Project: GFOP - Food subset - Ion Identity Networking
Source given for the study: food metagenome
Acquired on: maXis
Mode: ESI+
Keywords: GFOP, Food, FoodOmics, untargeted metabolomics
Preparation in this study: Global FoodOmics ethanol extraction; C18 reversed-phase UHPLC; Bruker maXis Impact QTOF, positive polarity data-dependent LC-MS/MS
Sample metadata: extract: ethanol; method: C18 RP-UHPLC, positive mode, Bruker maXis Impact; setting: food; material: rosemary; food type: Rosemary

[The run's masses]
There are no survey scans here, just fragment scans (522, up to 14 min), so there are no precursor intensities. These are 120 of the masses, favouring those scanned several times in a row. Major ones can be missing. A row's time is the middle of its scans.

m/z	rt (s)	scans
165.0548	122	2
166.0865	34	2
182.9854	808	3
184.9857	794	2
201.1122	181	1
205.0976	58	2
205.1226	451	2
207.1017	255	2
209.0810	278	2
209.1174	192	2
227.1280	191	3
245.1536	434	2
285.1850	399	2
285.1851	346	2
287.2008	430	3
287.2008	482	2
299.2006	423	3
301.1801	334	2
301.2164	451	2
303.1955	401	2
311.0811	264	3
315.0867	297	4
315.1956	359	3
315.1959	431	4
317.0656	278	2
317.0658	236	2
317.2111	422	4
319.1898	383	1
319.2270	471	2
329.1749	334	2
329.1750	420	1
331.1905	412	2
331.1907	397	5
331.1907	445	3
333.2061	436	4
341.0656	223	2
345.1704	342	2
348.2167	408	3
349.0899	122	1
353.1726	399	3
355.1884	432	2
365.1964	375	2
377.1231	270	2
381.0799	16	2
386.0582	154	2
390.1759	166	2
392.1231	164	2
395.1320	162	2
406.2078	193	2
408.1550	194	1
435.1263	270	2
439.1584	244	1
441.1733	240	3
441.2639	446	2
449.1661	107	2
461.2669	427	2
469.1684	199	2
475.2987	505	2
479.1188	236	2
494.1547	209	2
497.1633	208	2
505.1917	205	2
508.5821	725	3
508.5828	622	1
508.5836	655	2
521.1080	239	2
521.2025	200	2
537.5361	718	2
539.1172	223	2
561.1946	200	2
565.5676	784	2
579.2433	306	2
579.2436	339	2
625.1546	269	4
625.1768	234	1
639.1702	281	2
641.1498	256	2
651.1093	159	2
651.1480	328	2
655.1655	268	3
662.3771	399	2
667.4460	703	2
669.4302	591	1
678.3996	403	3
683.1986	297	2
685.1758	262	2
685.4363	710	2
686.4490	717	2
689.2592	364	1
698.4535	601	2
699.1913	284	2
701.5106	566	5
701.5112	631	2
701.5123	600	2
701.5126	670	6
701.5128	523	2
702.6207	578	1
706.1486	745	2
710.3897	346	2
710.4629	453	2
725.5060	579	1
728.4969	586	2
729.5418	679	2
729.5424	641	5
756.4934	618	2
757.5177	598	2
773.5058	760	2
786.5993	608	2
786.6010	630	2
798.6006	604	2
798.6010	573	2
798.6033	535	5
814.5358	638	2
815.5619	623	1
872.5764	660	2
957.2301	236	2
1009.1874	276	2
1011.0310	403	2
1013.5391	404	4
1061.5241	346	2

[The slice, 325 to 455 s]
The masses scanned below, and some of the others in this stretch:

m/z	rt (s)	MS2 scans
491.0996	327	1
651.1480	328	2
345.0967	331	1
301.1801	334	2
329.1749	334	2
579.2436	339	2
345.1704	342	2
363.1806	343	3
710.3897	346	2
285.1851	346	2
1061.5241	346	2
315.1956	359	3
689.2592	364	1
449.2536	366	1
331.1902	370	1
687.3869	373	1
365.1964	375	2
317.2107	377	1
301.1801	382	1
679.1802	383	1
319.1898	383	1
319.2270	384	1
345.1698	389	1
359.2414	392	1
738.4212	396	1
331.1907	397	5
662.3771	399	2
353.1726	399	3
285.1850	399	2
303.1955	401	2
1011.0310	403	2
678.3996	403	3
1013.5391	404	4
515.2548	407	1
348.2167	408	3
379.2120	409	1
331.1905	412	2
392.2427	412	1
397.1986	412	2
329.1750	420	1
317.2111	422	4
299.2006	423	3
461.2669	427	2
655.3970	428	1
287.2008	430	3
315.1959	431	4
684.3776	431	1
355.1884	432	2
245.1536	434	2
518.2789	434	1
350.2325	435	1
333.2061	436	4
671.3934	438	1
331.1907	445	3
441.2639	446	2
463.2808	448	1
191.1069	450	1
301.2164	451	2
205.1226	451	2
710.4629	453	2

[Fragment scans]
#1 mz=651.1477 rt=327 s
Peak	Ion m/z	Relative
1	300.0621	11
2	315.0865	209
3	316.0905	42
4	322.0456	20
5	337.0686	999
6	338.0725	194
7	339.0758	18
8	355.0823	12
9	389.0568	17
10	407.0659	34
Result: Ion formula C34H28NaO12+; adduct and structure open. Class: Isoflavonoids.
Peaks:
  315.0865 C17H15O6+
  337.0686 C17H14NaO6+

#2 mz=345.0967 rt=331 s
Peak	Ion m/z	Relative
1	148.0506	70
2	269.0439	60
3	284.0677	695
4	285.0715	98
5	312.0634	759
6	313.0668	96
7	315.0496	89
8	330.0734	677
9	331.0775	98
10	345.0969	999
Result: Likely formula C18H16O7 ([M+H]+, ion C18H17O7+). Class: Flavonoids.
Possible structures for C18H16O7 [M+H]+ (probability):
  Cirsilineol, COc1cc(-c2cc(=O)c3c(O)c(OC)c(OC)cc3o2)ccc1O (50%)
  Eupatorin, COc1ccc(-c2cc(=O)c3c(O)c(OC)c(OC)cc3o2)cc1O (31%)
  something else (19%)
Peaks:
  269.0439 C15H9O5+ (C3H8O2 lost)
  284.0677 C16H12O5+•
  312.0634 C17H12O6+•
  315.0496 C16H11O7+ (C2H6 lost)
  330.0734 C17H14O7+•
  345.0969 C18H17O7+ precursor

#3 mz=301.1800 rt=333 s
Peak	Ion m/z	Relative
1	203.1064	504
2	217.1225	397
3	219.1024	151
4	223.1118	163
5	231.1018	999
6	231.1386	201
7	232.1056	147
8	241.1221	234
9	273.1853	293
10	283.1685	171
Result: Ion formula C19H25O3+; adduct and structure open.
Peaks:
  203.1064 C13H15O2+ (C6H10O lost)
  217.1225 C14H17O2+ (C5H8O lost)
  219.1024 C13H15O3+ (C6H10 lost)
  223.1118 C16H15O+
  231.1018 C14H15O3+ (C5H10 lost)
  231.1386 C15H19O2+ (C4H6O lost)
  241.1221 C16H17O2+ (C3H8O lost)
  273.1853 C18H25O2+ (CO lost)
  283.1685 C19H23O2+ (H2O lost)

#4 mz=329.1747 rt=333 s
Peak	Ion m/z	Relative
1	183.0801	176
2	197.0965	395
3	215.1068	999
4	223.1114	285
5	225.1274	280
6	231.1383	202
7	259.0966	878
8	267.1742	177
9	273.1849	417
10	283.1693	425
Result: Ion formula C20H25O4+; adduct and structure open.
Peaks:
  183.0801 C13H11O+
  197.0965 C14H13O+
  215.1068 C14H15O2+
  223.1114 C16H15O+
  225.1274 C16H17O+
  231.1383 C15H19O2+ (C5H6O2 lost)
  259.0966 C15H15O4+ (C5H10 lost)
  267.1742 C19H23O+ (CH2O3 lost)
  273.1849 C18H25O2+ (C2O2 lost)
  283.1693 C19H23O2+ (CH2O2 lost)

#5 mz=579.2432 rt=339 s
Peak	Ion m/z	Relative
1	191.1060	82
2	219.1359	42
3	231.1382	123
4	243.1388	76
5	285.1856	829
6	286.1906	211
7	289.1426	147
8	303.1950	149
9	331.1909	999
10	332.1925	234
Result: Tentative composition C29H39O12+.
Peaks:
  191.1060 C12H15O2+
  231.1382 C15H19O2+
  243.1388 C16H19O2+
  285.1856 C19H25O2+
  289.1426 C17H21O4+
  303.1950 C19H27O3+
  331.1909 C20H27O4+

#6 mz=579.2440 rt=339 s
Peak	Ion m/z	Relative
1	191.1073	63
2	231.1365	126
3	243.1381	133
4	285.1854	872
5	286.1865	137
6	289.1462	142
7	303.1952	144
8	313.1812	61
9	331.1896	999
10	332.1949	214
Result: Tentative composition C29H39O12+.
Peaks:
  191.1073 C12H15O2+
  243.1381 C16H19O2+
  285.1854 C19H25O2+
  303.1952 C19H27O3+
  331.1896 C20H27O4+

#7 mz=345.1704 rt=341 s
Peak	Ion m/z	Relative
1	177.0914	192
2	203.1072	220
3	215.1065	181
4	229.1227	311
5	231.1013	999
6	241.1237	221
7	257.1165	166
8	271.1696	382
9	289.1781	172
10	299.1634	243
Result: Tentatively Galdosol, CC(C)c1cc2c(c(O)c1O)C13CCCC(C)(C)C1C(OC3=O)C2=O (C20H24O5, [M+H]+).
Possible structures for C20H24O5 [M+H]+ (probability):
  Galdosol, CC(C)c1cc2c(c(O)c1O)C13CCCC(C)(C)C1C(OC3=O)C2=O (51%)
  CC(C)c1cc2c(c(O)c1O)C13CCCC(C)(C)C1C(=O)C2OC3=O (6%)
  Safficinolide, CC(C)c1cc(C=O)c2c(c1O)OC(=O)C1C(C)(C)CCCC21C=O (5%)
  rosmadial, CC(C)c1cc(C=O)c2c(c1O)OC(=O)C21CCCC(C)(C)C1C=O (4%)
  something else (34%)
Peaks:
  177.0914 C11H13O2+
  203.1072 C13H15O2+
  215.1065 C14H15O2+
  229.1227 C15H17O2+
  231.1013 C14H15O3+
  257.1165 C16H17O3+ (C4H8O2 lost)
  271.1696 C18H23O2+ (C2H2O3 lost)
  299.1634 C19H23O3+ (CH2O2 lost)

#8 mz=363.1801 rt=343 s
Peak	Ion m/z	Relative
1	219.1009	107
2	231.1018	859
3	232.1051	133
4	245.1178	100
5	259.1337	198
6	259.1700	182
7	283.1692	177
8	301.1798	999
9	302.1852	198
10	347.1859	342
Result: Likely formula C20H26O6 ([M+H]+, ion C20H27O6+).
Peaks:
  219.1009 C13H15O3+
  231.1018 C14H15O3+
  245.1178 C15H17O3+
  259.1337 C16H19O3+
  259.1700 C17H23O2+
  283.1692 C19H23O2+ (CH4O4 lost)
  301.1798 C19H25O3+ (CH2O3 lost)

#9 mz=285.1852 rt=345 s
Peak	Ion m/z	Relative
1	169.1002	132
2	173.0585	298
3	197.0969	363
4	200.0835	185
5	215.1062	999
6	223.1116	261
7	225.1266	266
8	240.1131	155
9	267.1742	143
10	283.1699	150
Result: Ion formula C19H25O2+; adduct and structure open.
Peaks:
  169.1002 C13H13+
  197.0969 C14H13O+ (C5H12O lost)
  200.0835 C13H12O2+•
  215.1062 C14H15O2+ (C5H10 lost)
  223.1116 C16H15O+
  225.1266 C16H17O+ (C3H8O lost)
  267.1742 C19H23O+ (H2O lost)

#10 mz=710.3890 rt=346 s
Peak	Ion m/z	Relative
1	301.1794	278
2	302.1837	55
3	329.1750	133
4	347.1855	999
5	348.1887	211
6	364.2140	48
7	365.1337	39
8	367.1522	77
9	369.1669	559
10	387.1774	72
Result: Tentative composition C40H56NO10+. Another ion of the same compound would help confirm this.
Peaks:
  301.1794 C19H25O3+
  329.1750 C20H25O4+
  347.1855 C20H27O5+

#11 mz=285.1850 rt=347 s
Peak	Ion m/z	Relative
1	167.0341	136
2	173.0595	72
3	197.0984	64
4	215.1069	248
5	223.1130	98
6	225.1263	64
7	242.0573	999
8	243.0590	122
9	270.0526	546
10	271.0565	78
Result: Ion formula C19H25O2+; adduct and structure open. A better scan would help confirm this.

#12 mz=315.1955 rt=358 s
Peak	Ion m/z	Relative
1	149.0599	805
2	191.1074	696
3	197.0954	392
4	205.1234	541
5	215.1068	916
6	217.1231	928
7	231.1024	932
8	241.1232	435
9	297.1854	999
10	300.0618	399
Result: Ion formula C20H27O3+; adduct and structure open.
Peaks:
  149.0599 C9H9O2+
  191.1074 C12H15O2+
  197.0954 C14H13O+
  215.1068 C14H15O2+
  217.1231 C14H17O2+ (C6H10O lost)
  231.1024 C14H15O3+ (C6H12 lost)
  241.1232 C16H17O2+ (C4H10O lost)
  297.1854 C20H25O2+ (H2O lost)

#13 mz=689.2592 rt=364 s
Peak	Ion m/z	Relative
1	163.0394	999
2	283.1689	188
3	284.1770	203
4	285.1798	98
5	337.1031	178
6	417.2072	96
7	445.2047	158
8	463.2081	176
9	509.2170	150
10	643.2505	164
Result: Ranked ion formulas (unconfirmed): C37H38N4NaO8+, score 0.10.

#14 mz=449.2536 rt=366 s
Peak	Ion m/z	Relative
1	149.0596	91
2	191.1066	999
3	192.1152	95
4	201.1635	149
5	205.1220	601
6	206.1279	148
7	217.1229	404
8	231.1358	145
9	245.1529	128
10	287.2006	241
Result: Tentative composition C25H37O7+.
Peaks:
  149.0596 C9H9O2+
  191.1066 C12H15O2+
  201.1635 C15H21+
  205.1220 C13H17O2+
  217.1229 C14H17O2+
  245.1529 C16H21O2+
  287.2006 C19H27O2+

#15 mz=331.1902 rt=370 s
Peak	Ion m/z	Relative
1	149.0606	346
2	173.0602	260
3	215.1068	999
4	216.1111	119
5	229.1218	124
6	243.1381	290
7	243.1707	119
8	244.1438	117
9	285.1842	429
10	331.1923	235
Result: Tentative composition C20H27O4+. The call may need more than this one scan.
Peaks:
  149.0606 C9H9O2+
  173.0602 C11H9O2+
  215.1068 C14H15O2+
  229.1218 C15H17O2+
  243.1381 C16H19O2+ (C4H8O2 lost)
  285.1842 C19H25O2+ (CH2O2 lost)
  331.1923 C20H27O4+ precursor

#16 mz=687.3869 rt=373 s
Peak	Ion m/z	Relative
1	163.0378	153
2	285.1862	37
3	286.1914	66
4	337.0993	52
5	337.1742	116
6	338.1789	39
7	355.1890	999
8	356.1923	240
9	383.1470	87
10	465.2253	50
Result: Ion formula C40H56NaO8+; adduct and structure open.
Peaks:
  383.1470 C20H24NaO6+

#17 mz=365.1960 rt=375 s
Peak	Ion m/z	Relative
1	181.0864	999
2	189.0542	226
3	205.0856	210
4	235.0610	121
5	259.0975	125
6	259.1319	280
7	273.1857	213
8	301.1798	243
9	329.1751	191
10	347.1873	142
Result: Likely formula C20H28O6 ([M+H]+, ion C20H29O6+).
Peaks:
  181.0864 C10H13O3+
  189.0542 C11H9O3+
  205.0856 C12H13O3+
  235.0610 C12H11O5+
  259.1319 C16H19O3+
  273.1857 C18H25O2+ (C2H4O4 lost)
  301.1798 C19H25O3+ (CH2O2 + H2O lost)
  329.1751 C20H25O4+ (2 H2O lost)

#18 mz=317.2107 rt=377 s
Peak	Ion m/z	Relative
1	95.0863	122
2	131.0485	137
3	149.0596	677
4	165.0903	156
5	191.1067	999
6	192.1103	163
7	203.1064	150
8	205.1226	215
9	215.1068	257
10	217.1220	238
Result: Ion formula C20H29O3+; adduct and structure open. Class: Prenol lipids.
Peaks:
  95.0863 C7H11+
  131.0485 C9H7O+
  149.0596 C9H9O2+
  165.0903 C10H13O2+
  191.1067 C12H15O2+
  203.1064 C13H15O2+
  205.1226 C13H17O2+
  215.1068 C14H15O2+
  217.1220 C14H17O2+

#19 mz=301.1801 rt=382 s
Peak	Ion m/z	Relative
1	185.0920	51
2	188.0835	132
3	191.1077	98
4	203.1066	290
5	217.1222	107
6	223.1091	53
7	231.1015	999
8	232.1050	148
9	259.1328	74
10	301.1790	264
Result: Tentative composition C19H25O3+.
Peaks:
  188.0835 C12H12O2+•
  203.1066 C13H15O2+ (C6H10O lost)
  217.1222 C14H17O2+ (C5H8O lost)
  231.1015 C14H15O3+ (C5H10 lost)
  259.1328 C16H19O3+ (C3H6 lost)
  301.1790 C19H25O3+ precursor

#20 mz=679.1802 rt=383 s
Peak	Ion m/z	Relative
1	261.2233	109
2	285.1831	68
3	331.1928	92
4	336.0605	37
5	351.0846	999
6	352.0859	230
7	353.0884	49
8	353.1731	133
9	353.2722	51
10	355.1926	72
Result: Ion formula C36H32NaO12+; adduct and structure open.
Peaks:
  351.0846 C18H16NaO6+

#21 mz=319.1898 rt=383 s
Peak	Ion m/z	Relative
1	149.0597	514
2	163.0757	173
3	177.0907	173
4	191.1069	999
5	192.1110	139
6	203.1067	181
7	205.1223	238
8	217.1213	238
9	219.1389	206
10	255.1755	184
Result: Likely formula C19H26O4 ([M+H]+, ion C19H27O4+).
Peaks:
  149.0597 C9H9O2+
  163.0757 C10H11O2+
  177.0907 C11H13O2+
  191.1069 C12H15O2+
  203.1067 C13H15O2+
  205.1223 C13H17O2+
  217.1213 C14H17O2+
  219.1389 C14H19O2+

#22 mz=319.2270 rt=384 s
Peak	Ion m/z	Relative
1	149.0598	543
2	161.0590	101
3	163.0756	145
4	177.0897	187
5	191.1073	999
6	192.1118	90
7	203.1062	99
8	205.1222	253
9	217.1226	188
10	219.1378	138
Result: Ion formula C20H31O3+; adduct and structure open. Class: Prenol lipids.
Peaks:
  149.0598 C9H9O2+
  161.0590 C10H9O2+
  163.0756 C10H11O2+
  191.1073 C12H15O2+
  203.1062 C13H15O2+
  205.1222 C13H17O2+
  217.1226 C14H17O2+
  219.1378 C14H19O2+

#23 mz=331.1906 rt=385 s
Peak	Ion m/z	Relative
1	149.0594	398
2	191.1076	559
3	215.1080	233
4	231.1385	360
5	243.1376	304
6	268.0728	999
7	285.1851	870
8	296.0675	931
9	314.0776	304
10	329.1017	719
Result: Ion formula C20H27O4+; adduct and structure open. Some main peaks are unassigned, so the spectrum may be mixed.

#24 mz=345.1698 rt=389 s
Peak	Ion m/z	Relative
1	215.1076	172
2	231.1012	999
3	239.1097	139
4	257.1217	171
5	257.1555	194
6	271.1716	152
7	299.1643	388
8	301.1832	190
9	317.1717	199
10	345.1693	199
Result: Losses from the precursor: CH2O2 to 299.1643.

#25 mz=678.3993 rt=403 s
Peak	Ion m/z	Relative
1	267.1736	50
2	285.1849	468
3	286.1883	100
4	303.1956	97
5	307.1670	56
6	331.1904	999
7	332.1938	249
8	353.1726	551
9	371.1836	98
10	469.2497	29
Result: Tentative composition C40H56NO8+. Another ion of the same compound would help confirm this.
Peaks:
  267.1736 C19H23O+
  285.1849 C19H25O2+
  303.1956 C19H27O3+
  331.1904 C20H27O4+

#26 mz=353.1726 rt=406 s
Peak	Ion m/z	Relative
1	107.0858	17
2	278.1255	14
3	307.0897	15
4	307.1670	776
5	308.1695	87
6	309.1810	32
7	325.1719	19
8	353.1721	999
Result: Likely formula C20H26O4 ([M+Na]+, ion C20H26NaO4+).
Peaks:
  307.1670 C19H24NaO2+ (CH2O2 lost)
  353.1721 C20H26NaO4+ precursor

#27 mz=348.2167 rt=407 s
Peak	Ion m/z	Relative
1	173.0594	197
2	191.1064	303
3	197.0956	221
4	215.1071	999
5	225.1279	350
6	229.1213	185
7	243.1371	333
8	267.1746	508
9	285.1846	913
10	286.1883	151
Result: Likely Carnosol, CC(C)c1cc2c(c(O)c1O)C13CCCC(C)(C)C1CC2OC3=O or a close isomer (C20H26O4, [M+NH4]+).
Possible structures for C20H26O4 [M+NH4]+ (probability):
  Carnosol, CC(C)c1cc2c(c(O)c1O)C13CCCC(C)(C)C1CC2OC3=O (49%)
  CC(C)c1cc(O)c2c(c1O)C1CC3C(C)(C)CCCC23C(=O)O1 (12%)
  CC(C)c1c(O)cc2c(c1O)C1CC3C(C)(C)CCCC23C(=O)O1 (5%)
  something else (34%)
Peaks:
  173.0594 C11H9O2+
  191.1064 C12H15O2+
  215.1071 C14H15O2+
  243.1371 C16H19O2+
  267.1746 C19H23O+
  285.1846 C19H25O2+ (CH5NO2 lost)

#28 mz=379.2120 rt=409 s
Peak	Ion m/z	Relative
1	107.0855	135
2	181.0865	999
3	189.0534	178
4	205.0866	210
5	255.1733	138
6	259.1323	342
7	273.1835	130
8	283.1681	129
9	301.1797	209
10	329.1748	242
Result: Tentative composition C21H31O6+.
Peaks:
  107.0855 C8H11+
  181.0865 C10H13O3+
  205.0866 C12H13O3+
  255.1733 C18H23O+
  259.1323 C16H19O3+
  283.1681 C19H23O2+
  301.1797 C19H25O3+ (C2H6O3 lost)
  329.1748 C20H25O4+

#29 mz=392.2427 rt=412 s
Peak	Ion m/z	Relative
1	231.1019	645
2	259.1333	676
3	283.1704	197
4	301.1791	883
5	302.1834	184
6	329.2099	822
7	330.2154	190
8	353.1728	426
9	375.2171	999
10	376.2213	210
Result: Tentative composition C22H34NO5+.
Peaks:
  231.1019 C14H15O3+
  259.1333 C16H19O3+
  301.1791 C19H25O3+ (C3H9NO2 lost)
  329.2099 C21H29O3+ (CH5NO2 lost)
  375.2171 C22H31O5+ (NH3 lost)

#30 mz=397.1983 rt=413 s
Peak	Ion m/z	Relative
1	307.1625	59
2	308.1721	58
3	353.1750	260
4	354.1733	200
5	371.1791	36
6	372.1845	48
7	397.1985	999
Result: Tentative composition C22H30NaO5+. A better scan would help confirm this.

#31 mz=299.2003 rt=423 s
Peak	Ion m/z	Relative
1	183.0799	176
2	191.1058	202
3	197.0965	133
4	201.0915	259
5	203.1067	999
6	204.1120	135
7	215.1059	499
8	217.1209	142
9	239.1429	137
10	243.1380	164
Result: Ion formula C20H27O2+; adduct and structure open.
Peaks:
  183.0799 C13H11O+
  191.1058 C12H15O2+
  197.0965 C14H13O+
  201.0915 C13H13O2+ (C7H14 lost)
  203.1067 C13H15O2+ (C7H12 lost)
  215.1059 C14H15O2+ (C6H12 lost)
  239.1429 C17H19O+ (C3H8O lost)
  243.1380 C16H19O2+ (C4H8 lost)

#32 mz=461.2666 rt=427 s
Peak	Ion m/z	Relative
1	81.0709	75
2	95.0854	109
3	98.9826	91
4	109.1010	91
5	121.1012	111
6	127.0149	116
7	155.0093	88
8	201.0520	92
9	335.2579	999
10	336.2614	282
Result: Likely formula C23H41O7P ([M+H]+, ion C23H42O7P+). Class: Glycerophospholipids.
Possible structures for C23H41O7P [M+H]+ (probability):
  CCC=CCC=CCC=CCCCCCCCC(=O)OCC(O)COP(=O)(O)OCC (44%)
  CCC=CCC=CCC=CCCCCCCCC(=O)OC(CO)COP(=O)(O)OCC (in silico) (4%)
  something else (52%)
Peaks:
  95.0854 C7H11+
  109.1010 C8H13+
  121.1012 C9H13+
  127.0149 C2H8O4P+
  201.0520 C5H14O6P+
  335.2579 C21H35O3+

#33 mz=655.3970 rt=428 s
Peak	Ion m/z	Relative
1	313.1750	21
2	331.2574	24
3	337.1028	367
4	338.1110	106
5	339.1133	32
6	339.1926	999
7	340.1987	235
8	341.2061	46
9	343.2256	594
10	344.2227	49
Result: Tentative composition C40H56NaO6+.
Peaks:
  339.1926 C20H28NaO3+

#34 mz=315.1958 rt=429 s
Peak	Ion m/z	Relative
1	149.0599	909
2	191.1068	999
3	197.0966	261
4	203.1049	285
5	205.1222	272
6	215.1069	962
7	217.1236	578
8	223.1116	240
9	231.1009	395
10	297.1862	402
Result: Ion formula C20H27O3+; adduct and structure open.
Peaks:
  149.0599 C9H9O2+
  191.1068 C12H15O2+
  197.0966 C14H13O+
  205.1222 C13H17O2+
  215.1069 C14H15O2+
  231.1009 C14H15O3+ (C6H12 lost)

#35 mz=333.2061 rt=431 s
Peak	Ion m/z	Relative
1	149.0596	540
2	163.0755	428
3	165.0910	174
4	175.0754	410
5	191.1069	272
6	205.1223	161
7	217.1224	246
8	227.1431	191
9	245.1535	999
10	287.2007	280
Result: Tentatively Carnosic acid, CC(C)c1cc2c(c(O)c1O)C1(C(=O)O)CCCC(C)(C)C1CC2 (C20H28O4, [M+H]+). Class: Prenol lipids.
Possible structures for C20H28O4 [M+H]+ (probability):
  Carnosic acid, CC(C)c1cc2c(c(O)c1O)C1(C(=O)O)CCCC(C)(C)C1CC2 (52%)
  CC(C)c1cc(O)c2c(c1O)CCC1C(C)(C)CCCC21C(=O)O (9%)
  CC(C)c1cc2c(c(O)c1O)C1(OC=O)CCCC(C)(C)C1CC2 (9%)
  something else (30%)
Peaks:
  149.0596 C9H9O2+
  163.0755 C10H11O2+
  165.0910 C10H13O2+
  175.0754 C11H11O2+
  191.1069 C12H15O2+
  205.1223 C13H17O2+
  217.1224 C14H17O2+
  227.1431 C16H19O+
  245.1535 C16H21O2+ (C4H8O2 lost)
  287.2007 C19H27O2+ (CH2O2 lost)

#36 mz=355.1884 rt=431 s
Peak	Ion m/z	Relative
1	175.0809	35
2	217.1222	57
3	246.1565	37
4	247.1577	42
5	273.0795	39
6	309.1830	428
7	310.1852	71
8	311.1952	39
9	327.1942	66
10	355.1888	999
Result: Comes out with scan 35, and the two masses fit one molecule, C20H28O4, as [M+H]+ there and [M+Na]+ here. That would make the ion C20H28NaO4+.
Peaks:
  217.1222 C14H17O2+
  309.1830 C19H26NaO2+ (CH2O2 lost)
  327.1942 C19H28NaO3+ (CO lost)
  355.1888 C20H28NaO4+ precursor

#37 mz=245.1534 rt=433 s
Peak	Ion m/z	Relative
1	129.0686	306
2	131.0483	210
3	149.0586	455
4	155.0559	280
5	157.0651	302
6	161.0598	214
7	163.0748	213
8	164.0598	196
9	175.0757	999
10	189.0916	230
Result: Ion formula C16H21O2+; adduct and structure open. Possibly formed in the source.
Peaks:
  131.0483 C9H7O+
  157.0651 C11H9O+ (C5H12O lost)
  161.0598 C10H9O2+ (C6H12 lost)
  163.0748 C10H11O2+ (C6H10 lost)
  175.0757 C11H11O2+ (C5H10 lost)
  189.0916 C12H13O2+ (C4H8 lost)

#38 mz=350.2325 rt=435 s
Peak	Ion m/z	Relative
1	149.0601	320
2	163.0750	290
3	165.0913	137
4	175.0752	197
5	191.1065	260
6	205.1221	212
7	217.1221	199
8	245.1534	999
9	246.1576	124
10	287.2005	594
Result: Elutes with scan 35, and the two masses fit one molecule, C20H28O4, as [M+H]+ there and [M+NH4]+ here. Tentatively Carnosic acid, CC(C)c1cc2c(c(O)c1O)C1(C(=O)O)CCCC(C)(C)C1CC2 (C20H28O4, [M+NH4]+). Class: Prenol lipids.
Possible structures for C20H28O4 [M+NH4]+ (probability):
  Carnosic acid, CC(C)c1cc2c(c(O)c1O)C1(C(=O)O)CCCC(C)(C)C1CC2 (69%)
  CC(C)c1cc(O)c2c(c1O)CCC1C(C)(C)CCCC21C(=O)O (7%)
  CC(C)c1cc2c(c(O)c1O)C1(OC=O)CCCC(C)(C)C1CC2 (5%)
  something else (19%)
Peaks:
  149.0601 C9H9O2+
  163.0750 C10H11O2+
  165.0913 C10H13O2+
  175.0752 C11H11O2+
  191.1065 C12H15O2+
  205.1221 C13H17O2+
  217.1221 C14H17O2+
  245.1534 C16H21O2+
  287.2005 C19H27O2+ (CH5NO2 lost)

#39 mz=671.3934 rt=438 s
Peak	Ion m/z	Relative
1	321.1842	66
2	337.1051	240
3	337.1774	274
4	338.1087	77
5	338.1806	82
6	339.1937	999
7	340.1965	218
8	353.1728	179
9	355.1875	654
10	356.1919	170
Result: Likely formula C40H56O7 ([M+Na]+, ion C40H56NaO7+).
Peaks:
  321.1842 C22H25O2+
  337.1051 C18H18NaO5+
  337.1774 C20H26NaO3+
  339.1937 C20H28NaO3+
  353.1728 C20H26NaO4+
  355.1875 C20H28NaO4+

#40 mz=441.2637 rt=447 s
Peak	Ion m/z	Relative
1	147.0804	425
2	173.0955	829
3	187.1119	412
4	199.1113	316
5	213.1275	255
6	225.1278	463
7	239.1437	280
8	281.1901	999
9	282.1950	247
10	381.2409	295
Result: Likely formula C27H36O5 ([M+H]+, ion C27H37O5+).
Peaks:
  147.0804 C10H11O+
  173.0955 C12H13O+
  187.1119 C13H15O+
  199.1113 C14H15O+
  213.1275 C15H17O+
  225.1278 C16H17O+
  239.1437 C17H19O+
  281.1901 C20H25O+
  381.2409 C25H33O3+ (C2H4O2 lost)

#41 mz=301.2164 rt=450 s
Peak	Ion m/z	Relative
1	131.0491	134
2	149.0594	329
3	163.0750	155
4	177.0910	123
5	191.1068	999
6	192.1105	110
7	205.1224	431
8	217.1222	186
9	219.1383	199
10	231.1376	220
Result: Ion formula C20H29O2+; adduct and structure open. Class: Prenol lipids.
Peaks:
  131.0491 C9H7O+
  149.0594 C9H9O2+
  163.0750 C10H11O2+
  177.0910 C11H13O2+
  191.1068 C12H15O2+
  205.1224 C13H17O2+ (C7H12 lost)
  217.1222 C14H17O2+ (C6H12 lost)
  219.1383 C14H19O2+ (C6H10 lost)
  231.1376 C15H19O2+ (C5H10 lost)

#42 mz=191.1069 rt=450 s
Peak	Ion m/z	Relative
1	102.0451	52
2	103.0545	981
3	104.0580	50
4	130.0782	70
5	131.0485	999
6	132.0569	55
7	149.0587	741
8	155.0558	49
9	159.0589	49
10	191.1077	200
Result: Tentative composition C12H15O2+. The call may need more than this one scan.
Possible structures for C12H14O2 [M+H]+ (probability):
  Propyl cinnamate, CCCOC(=O)C=Cc1ccccc1 (32%)
  Isopropyl cinnamate, CC(C)OC(=O)C=Cc1ccccc1 (14%)
  something else (54%)
Peaks:
  103.0545 C8H7+ (C4H8O2 lost)
  131.0485 C9H7O+ (C3H8O lost)
  191.1077 C12H15O2+ precursor

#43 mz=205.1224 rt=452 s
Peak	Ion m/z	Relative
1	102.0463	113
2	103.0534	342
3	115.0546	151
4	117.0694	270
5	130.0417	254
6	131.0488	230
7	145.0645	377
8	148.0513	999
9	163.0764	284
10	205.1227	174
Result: Ion formula C13H17O2+; adduct and structure open.
Peaks:
  102.0463 C8H6+•
  103.0534 C8H7+
  115.0546 C9H7+ (C4H10O2 lost)
  117.0694 C9H9+ (C4H8O2 lost)
  130.0417 C9H6O+•
  131.0488 C9H7O+ (C4H10O lost)
  145.0645 C10H9O+ (C3H8O lost)
  148.0513 C9H8O2+•
  205.1227 C13H17O2+ precursor

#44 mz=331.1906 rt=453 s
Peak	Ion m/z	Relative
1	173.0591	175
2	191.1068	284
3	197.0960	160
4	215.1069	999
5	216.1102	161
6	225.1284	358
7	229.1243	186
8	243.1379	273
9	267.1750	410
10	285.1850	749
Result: [M+H]+ of carnosol (C20H26O4); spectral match. CC(C)c1cc2c(c(O)c1O)C13CCCC(C)(C)C1CC2OC3=O. Belongs to Prenol lipids.
Peaks:
  173.0591 C11H9O2+
  191.1068 C12H15O2+
  197.0960 C14H13O+
  215.1069 C14H15O2+
  243.1379 C16H19O2+ (C4H8O2 lost)
  267.1750 C19H23O+ (CH2O2 + H2O lost)
  285.1850 C19H25O2+ (CH2O2 lost)

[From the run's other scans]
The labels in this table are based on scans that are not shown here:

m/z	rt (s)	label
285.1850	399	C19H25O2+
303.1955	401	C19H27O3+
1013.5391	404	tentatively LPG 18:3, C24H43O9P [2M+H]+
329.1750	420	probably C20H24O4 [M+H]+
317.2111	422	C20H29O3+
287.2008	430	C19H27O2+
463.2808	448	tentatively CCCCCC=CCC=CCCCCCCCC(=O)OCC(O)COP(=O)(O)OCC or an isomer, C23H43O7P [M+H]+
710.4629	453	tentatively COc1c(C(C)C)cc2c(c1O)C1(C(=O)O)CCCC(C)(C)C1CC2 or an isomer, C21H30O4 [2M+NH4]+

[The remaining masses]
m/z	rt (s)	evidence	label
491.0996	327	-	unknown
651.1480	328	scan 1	C34H28NaO12+
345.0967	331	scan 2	probably C18H16O7 [M+H]+
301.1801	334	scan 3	C19H25O3+
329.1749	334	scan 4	C20H25O4+
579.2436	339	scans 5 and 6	tentatively C29H39O12+
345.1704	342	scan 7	tentatively Galdosol, C20H24O5 [M+H]+
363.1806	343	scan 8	probably C20H26O6 [M+H]+
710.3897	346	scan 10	tentatively C40H56NO10+
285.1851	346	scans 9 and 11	C19H25O2+
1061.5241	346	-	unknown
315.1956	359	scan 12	C20H27O3+
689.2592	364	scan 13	unknown
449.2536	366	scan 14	tentatively C25H37O7+
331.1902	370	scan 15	tentatively C20H27O4+
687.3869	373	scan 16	C40H56NaO8+
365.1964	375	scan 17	probably C20H28O6 [M+H]+
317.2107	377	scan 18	C20H29O3+
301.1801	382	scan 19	tentatively C19H25O3+
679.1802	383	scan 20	C36H32NaO12+
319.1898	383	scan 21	probably C19H26O4 [M+H]+
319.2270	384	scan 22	C20H31O3+
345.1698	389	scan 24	unknown
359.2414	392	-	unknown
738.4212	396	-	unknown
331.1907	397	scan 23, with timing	probably [M+H]+ of the molecule that gives 353.1726 (C20H26O4)
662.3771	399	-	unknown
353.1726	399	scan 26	probably C20H26O4 [M+Na]+
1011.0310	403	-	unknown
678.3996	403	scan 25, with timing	probably [2M+NH4]+ of the molecule that gives 348.2167 (likely Carnosol or an isomer)
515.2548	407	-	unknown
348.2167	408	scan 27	likely Carnosol or an isomer, C20H26O4 [M+NH4]+
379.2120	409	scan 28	tentatively C21H31O6+
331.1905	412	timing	probably [M+H]+ of the molecule that gives 348.2167 (likely Carnosol or an isomer)
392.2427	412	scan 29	tentatively C22H34NO5+
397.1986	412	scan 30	tentatively C22H30NaO5+
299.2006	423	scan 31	C20H27O2+
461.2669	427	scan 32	probably C23H41O7P [M+H]+
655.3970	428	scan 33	tentatively C40H56NaO6+
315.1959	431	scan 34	C20H27O3+
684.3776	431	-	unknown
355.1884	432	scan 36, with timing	probably [M+Na]+ of the molecule that gives 333.2061 (tentatively Carnosic acid)
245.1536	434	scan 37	probably C16H21O2+
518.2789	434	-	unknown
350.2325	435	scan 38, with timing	probably [M+NH4]+ of the molecule that gives 333.2061 (tentatively Carnosic acid)
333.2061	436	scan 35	tentatively Carnosic acid, C20H28O4 [M+H]+
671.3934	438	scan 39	probably C40H56O7 [M+Na]+
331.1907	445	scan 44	putatively carnosol, C20H26O4 [M+H]+
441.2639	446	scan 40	probably C27H36O5 [M+H]+
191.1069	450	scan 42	tentatively C12H15O2+
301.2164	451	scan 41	C20H29O2+
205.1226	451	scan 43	C13H17O2+

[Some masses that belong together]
- At 399 s, 2 masses probably come from one molecule, C20H26O4: 353.1726 [M+Na]+ and 331.1907 [M+H]+.
- At 408 s, 3 masses probably come from one molecule, likely Carnosol or an isomer (C20H26O4): 348.2167 [M+NH4]+, 331.1905 [M+H]+ and 678.3996 [2M+NH4]+.
- At 436 s, 3 masses probably come from one molecule, tentatively Carnosic acid (C20H28O4): 333.2061 [M+H]+, 355.1884 [M+Na]+ and 350.2325 [M+NH4]+.